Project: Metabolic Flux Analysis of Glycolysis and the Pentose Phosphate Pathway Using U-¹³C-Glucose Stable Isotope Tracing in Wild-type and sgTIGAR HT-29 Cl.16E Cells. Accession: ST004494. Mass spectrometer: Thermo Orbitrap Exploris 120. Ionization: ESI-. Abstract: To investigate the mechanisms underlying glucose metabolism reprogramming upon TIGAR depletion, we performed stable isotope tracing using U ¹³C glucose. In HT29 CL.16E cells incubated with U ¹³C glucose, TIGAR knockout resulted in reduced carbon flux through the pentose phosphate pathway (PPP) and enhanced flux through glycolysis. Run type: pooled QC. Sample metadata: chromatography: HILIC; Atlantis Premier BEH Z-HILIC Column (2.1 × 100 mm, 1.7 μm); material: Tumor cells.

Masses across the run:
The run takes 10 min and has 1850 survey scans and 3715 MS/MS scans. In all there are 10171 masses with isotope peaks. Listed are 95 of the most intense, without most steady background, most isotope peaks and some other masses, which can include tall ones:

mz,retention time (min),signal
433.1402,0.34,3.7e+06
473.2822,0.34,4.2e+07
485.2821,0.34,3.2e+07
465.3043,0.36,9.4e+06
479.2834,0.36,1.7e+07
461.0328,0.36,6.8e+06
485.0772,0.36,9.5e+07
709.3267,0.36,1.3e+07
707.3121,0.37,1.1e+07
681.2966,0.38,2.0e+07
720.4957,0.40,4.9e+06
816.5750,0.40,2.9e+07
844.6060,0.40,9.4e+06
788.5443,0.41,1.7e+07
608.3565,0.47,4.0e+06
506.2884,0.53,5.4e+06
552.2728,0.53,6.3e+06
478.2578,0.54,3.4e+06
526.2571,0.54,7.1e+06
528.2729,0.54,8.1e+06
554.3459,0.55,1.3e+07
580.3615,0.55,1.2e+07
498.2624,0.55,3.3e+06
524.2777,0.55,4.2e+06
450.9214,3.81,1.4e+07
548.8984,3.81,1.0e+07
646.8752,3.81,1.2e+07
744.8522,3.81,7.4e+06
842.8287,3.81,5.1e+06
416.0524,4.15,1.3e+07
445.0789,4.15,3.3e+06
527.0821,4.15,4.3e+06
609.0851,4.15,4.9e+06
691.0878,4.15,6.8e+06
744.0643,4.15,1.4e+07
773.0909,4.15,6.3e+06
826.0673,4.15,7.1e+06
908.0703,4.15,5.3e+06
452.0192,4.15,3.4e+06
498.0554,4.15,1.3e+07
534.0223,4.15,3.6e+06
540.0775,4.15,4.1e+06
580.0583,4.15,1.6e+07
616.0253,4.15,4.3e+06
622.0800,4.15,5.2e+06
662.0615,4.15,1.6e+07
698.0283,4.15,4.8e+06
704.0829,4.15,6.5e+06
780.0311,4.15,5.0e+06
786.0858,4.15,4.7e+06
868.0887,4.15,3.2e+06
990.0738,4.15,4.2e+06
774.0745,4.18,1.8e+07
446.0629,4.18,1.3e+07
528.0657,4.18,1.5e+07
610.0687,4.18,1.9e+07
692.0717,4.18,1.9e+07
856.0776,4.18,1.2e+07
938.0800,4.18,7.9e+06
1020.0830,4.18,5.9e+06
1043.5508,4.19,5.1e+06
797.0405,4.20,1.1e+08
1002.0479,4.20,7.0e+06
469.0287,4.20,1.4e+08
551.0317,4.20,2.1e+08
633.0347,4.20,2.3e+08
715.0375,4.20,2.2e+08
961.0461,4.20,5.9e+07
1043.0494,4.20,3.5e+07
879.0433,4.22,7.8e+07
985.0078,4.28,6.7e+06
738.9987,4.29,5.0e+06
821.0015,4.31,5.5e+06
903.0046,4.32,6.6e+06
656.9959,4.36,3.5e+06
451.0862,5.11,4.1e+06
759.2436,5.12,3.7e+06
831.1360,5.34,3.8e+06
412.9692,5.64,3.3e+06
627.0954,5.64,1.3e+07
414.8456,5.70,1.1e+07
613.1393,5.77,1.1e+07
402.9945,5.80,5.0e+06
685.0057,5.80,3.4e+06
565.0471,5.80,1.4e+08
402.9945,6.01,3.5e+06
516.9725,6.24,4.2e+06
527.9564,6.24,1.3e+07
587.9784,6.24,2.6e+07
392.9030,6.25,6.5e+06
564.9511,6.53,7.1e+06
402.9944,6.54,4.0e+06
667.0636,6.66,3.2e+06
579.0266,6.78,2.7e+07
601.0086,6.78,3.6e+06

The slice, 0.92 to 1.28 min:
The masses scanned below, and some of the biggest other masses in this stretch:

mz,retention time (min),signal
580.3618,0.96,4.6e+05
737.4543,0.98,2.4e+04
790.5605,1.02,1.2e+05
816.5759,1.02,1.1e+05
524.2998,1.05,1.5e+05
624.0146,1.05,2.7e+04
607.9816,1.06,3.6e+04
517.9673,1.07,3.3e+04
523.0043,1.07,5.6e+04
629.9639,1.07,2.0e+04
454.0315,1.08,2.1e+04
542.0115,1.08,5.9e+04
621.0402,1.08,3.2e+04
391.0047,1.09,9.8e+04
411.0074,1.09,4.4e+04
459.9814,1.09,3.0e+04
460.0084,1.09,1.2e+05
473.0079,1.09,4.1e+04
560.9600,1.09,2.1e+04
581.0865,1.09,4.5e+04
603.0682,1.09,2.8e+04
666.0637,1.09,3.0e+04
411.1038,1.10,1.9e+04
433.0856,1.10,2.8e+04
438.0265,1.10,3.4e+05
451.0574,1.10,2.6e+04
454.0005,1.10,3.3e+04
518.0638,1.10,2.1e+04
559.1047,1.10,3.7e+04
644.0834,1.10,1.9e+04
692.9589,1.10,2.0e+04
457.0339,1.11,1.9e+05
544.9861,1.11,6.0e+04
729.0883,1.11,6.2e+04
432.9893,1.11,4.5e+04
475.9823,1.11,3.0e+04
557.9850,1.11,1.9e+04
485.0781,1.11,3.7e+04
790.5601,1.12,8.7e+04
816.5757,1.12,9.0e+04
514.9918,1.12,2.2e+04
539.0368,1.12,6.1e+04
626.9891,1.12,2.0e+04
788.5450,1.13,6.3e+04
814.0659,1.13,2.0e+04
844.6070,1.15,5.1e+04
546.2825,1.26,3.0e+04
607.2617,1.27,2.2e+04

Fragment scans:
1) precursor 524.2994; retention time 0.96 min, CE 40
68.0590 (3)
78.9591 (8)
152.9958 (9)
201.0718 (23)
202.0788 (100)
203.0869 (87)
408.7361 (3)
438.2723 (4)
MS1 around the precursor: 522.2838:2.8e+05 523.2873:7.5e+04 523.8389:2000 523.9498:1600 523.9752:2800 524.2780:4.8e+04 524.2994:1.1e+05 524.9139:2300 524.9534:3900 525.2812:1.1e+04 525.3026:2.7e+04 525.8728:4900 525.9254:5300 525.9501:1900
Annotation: Best ion formula, uncertain: C24H47NO9P-. Another ion of the same compound would help confirm this. Estimated probability 0.77.
Peak assignments:
m/z 78.9591 O3P-
m/z 152.9958 C3H6O5P-

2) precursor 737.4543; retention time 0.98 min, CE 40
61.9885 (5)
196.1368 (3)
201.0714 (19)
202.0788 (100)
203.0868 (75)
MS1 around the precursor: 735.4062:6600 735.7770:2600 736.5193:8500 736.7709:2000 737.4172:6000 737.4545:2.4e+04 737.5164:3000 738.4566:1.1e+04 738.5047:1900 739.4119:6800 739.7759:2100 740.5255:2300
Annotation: Candidate ion formulas, none certain: C46H61N2O6- 0.18.

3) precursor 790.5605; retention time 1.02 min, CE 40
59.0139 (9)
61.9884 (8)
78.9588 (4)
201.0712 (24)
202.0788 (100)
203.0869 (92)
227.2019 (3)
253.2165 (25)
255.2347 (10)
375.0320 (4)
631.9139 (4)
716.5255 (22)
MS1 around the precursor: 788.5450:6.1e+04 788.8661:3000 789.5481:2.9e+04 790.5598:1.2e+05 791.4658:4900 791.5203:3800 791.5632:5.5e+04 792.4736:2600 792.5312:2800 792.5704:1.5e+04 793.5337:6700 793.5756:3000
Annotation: Lipid PC 32:1 (C40H78NO8P, [M+CH3COO]-); chains and positions are not fixed. Estimated probability 0.94.
Peak assignments:
m/z 59.0139 C2H3O2-
m/z 78.9588 O3P-
m/z 253.2165 C16H29O2-
m/z 716.5255 C39H75NO8P-

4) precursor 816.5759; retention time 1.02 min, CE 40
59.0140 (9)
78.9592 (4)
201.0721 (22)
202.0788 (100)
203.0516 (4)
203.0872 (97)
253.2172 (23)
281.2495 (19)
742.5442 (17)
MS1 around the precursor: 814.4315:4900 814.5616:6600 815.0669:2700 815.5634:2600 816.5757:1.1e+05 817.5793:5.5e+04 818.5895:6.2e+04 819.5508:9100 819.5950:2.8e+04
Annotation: Ion C44H83NO10P-, likely [M+CH3COO]- of C42H80NO8P; structure open. Estimated probability 0.96.
Peak assignments:
m/z 59.0140 C2H3O2-
m/z 78.9592 O3P-
m/z 253.2172 C16H29O2-
m/z 281.2495 C18H33O2-

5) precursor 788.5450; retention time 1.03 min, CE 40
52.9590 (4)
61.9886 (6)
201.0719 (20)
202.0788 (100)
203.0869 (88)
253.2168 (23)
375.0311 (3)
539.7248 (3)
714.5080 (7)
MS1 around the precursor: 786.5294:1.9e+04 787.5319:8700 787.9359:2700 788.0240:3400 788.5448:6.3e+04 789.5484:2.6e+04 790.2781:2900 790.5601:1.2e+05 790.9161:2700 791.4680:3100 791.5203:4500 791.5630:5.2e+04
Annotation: Lipid: PC 16:1_16:1 (C40H76NO8P, [M+CH3COO]-).
Peak assignments:
m/z 253.2168 C16H29O2-
m/z 714.5080 C39H73NO8P-

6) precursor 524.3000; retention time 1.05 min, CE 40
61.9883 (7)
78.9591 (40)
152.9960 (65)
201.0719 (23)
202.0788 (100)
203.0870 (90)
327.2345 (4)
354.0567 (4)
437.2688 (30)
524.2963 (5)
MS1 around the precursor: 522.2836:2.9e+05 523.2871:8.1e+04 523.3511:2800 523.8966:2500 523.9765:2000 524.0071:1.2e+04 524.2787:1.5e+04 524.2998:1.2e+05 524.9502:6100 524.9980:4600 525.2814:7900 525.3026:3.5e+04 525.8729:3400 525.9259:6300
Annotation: The ion is C24H47NO9P-. Estimated probability 1.00.
Peak assignments:
m/z 78.9591 O3P-
m/z 152.9960 C3H6O5P-
m/z 437.2688 C21H42O7P-
m/z 524.2963 precursor

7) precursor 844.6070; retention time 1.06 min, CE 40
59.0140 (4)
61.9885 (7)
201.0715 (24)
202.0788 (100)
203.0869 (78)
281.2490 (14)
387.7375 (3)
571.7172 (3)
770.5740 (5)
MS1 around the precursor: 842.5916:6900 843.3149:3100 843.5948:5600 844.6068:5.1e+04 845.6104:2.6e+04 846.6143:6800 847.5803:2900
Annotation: Lipid PC 36:2 (C44H84NO8P, [M+CH3COO]-); chains and positions are not fixed. Estimated probability 0.94.
Peak assignments:
m/z 59.0140 C2H3O2-
m/z 281.2490 C18H33O2-

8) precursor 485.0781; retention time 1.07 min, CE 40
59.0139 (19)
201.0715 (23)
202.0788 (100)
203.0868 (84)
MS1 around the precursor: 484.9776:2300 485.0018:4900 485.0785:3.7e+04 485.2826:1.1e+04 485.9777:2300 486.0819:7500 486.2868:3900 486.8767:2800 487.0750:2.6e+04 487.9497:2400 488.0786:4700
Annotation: Low-mass fragments fit 59.0139 C2H3O2-. Candidate ion formulas, none certain: C16H21O17- 0.84; C22H23Cl2O8- 0.15. If right, neutral C16H22O17, [M-H]-.

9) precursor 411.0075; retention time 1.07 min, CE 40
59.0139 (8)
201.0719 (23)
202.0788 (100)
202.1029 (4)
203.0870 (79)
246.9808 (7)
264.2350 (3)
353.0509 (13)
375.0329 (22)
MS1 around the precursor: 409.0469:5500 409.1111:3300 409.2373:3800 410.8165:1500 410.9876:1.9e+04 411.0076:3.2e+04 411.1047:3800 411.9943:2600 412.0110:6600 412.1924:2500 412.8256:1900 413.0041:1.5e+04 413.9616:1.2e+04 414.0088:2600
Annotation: Low-mass fragments fit 59.0139 C2H3O2-. Candidate ion formulas, none certain: C16H11BrF3N4O- 0.13.

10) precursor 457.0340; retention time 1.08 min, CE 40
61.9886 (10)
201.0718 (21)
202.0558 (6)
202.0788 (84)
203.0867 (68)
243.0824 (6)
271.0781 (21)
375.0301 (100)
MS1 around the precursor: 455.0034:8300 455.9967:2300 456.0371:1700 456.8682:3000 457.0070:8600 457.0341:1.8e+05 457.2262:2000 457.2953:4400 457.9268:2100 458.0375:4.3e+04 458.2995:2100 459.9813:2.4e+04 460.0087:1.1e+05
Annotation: Reads as copper adduct ion (CuC16H23O9Cl-). Estimated probability 0.56.

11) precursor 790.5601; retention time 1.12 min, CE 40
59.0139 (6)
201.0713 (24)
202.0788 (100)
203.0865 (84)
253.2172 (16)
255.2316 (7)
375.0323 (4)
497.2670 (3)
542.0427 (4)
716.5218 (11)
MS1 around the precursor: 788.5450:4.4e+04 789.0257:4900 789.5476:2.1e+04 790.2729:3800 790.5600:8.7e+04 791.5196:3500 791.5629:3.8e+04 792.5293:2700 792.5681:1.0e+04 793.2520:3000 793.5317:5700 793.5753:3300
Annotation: Lipid PC 32:1 (C40H78NO8P, [M+CH3COO]-); chains and positions are not fixed. Estimated probability 0.94.
Peak assignments:
m/z 59.0139 C2H3O2-
m/z 253.2172 C16H29O2-
m/z 716.5218 C39H75NO8P-

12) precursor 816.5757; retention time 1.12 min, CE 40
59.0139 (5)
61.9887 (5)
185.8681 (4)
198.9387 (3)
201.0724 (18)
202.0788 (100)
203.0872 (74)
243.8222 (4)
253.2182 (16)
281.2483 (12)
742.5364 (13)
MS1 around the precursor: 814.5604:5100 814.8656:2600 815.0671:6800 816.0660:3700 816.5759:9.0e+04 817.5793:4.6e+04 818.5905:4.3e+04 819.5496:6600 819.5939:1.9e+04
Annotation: Ion C44H83NO10P-, likely [M+CH3COO]- of C42H80NO8P; structure open. Estimated probability 0.94. Likely class: Glycerophospholipids.
Peak assignments:
m/z 59.0139 C2H3O2-
m/z 253.2182 C16H29O2-
m/z 281.2483 C18H33O2-

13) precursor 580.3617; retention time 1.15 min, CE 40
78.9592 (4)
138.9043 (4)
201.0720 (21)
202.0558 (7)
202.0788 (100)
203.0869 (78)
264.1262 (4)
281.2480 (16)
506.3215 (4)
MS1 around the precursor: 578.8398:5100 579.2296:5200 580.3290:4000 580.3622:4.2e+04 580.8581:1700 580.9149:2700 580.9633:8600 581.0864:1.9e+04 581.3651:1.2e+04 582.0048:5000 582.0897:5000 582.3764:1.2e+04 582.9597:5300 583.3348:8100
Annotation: Tentatively the lipid LPC 18:1 (C26H52NO7P, [M+CH3COO]-). Estimated probability 0.56.
Peak assignments:
m/z 281.2480 C18H33O2-

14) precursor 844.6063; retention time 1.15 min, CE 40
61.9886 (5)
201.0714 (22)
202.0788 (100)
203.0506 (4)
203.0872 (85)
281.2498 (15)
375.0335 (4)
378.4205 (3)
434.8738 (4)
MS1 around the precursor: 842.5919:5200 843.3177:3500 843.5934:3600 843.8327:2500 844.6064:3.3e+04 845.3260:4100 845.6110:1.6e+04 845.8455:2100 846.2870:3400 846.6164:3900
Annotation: Lipid PC 36:2 (C44H84NO8P, [M+CH3COO]-); chains and positions are not fixed. Estimated probability 0.94.

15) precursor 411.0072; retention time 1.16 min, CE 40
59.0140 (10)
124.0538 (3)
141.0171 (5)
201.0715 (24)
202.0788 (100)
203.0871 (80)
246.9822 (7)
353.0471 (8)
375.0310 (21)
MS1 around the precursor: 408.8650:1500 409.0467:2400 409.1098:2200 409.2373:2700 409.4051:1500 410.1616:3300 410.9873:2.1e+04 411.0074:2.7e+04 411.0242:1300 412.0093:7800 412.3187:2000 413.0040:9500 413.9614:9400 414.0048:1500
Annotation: Losses from the precursor: HCl to 375.0310. Low-mass fragments fit 59.0140 C2H3O2-. Candidate ion formulas, none certain: C16H14ClN2O5P2- 0.20.

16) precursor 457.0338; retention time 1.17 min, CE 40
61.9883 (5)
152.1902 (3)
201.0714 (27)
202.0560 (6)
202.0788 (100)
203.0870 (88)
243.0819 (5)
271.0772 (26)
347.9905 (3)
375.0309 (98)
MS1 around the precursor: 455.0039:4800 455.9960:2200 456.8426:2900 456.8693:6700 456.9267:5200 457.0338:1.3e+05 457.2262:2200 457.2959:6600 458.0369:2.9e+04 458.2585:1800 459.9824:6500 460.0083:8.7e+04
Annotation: Reads as copper adduct ion (CuC16H23O9Cl-). Estimated probability 0.56.

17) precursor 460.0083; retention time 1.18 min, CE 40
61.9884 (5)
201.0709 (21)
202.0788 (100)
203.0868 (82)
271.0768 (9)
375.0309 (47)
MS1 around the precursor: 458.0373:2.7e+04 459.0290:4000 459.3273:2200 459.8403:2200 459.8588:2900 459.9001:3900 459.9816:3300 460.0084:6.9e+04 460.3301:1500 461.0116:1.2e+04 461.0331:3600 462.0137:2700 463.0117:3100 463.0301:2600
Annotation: Candidate ion formulas, none certain: C21H15ClNO5S2- 0.10.

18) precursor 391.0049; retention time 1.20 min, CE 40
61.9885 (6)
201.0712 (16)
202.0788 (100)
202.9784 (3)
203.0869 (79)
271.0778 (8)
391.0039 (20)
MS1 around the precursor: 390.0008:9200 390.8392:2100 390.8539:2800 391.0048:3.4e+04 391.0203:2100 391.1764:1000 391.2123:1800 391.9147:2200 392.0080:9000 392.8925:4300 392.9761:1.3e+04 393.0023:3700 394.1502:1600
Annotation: Candidate ion formulas, none certain: C18H12ClO6S- 0.16.

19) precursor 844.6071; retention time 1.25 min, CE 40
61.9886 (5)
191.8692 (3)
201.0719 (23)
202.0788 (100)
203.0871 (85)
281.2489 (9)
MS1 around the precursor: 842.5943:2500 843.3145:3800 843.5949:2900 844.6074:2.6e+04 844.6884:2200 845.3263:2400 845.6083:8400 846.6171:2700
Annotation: Lipid PC 36:2 (C44H84NO8P, [M+CH3COO]-); chains and positions are not fixed. Estimated probability 0.94.
Peak assignments:
m/z 281.2489 C18H33O2-

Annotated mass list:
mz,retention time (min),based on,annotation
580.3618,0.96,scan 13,"tentatively LPC 18:1, C26H52NO7P [M+CH3COO]-"
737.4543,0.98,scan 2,unknown
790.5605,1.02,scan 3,"PC 32:1, C40H78NO8P [M+CH3COO]-"
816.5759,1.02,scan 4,probably C42H80NO8P [M+CH3COO]-
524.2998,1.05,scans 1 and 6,tentatively C24H47NO9P-
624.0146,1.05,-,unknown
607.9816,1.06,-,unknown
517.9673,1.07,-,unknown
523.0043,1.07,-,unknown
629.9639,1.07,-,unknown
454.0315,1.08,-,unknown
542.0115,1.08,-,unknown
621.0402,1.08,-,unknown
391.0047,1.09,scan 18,unknown
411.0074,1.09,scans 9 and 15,unknown
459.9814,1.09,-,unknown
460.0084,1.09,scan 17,unknown
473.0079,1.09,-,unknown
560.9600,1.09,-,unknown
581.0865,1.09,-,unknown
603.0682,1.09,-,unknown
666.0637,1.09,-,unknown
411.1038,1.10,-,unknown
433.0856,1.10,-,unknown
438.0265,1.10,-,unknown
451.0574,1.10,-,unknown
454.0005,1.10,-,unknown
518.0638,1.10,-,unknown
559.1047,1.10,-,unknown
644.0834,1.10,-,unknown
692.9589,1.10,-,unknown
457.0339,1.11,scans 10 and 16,probably a copper adduct ion
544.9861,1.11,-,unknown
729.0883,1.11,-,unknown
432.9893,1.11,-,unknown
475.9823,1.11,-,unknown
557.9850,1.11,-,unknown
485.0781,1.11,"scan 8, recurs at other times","unknown (perhaps background, or a peak's tail)"
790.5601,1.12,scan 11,"PC 32:1, C40H78NO8P [M+CH3COO]-"
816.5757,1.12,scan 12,probably C42H80NO8P [M+CH3COO]-
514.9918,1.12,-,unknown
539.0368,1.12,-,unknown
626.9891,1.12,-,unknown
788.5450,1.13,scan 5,"PC 16:1_16:1, C40H76NO8P [M+CH3COO]-"
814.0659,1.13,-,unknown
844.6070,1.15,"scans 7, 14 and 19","PC 36:2, C44H84NO8P [M+CH3COO]-"
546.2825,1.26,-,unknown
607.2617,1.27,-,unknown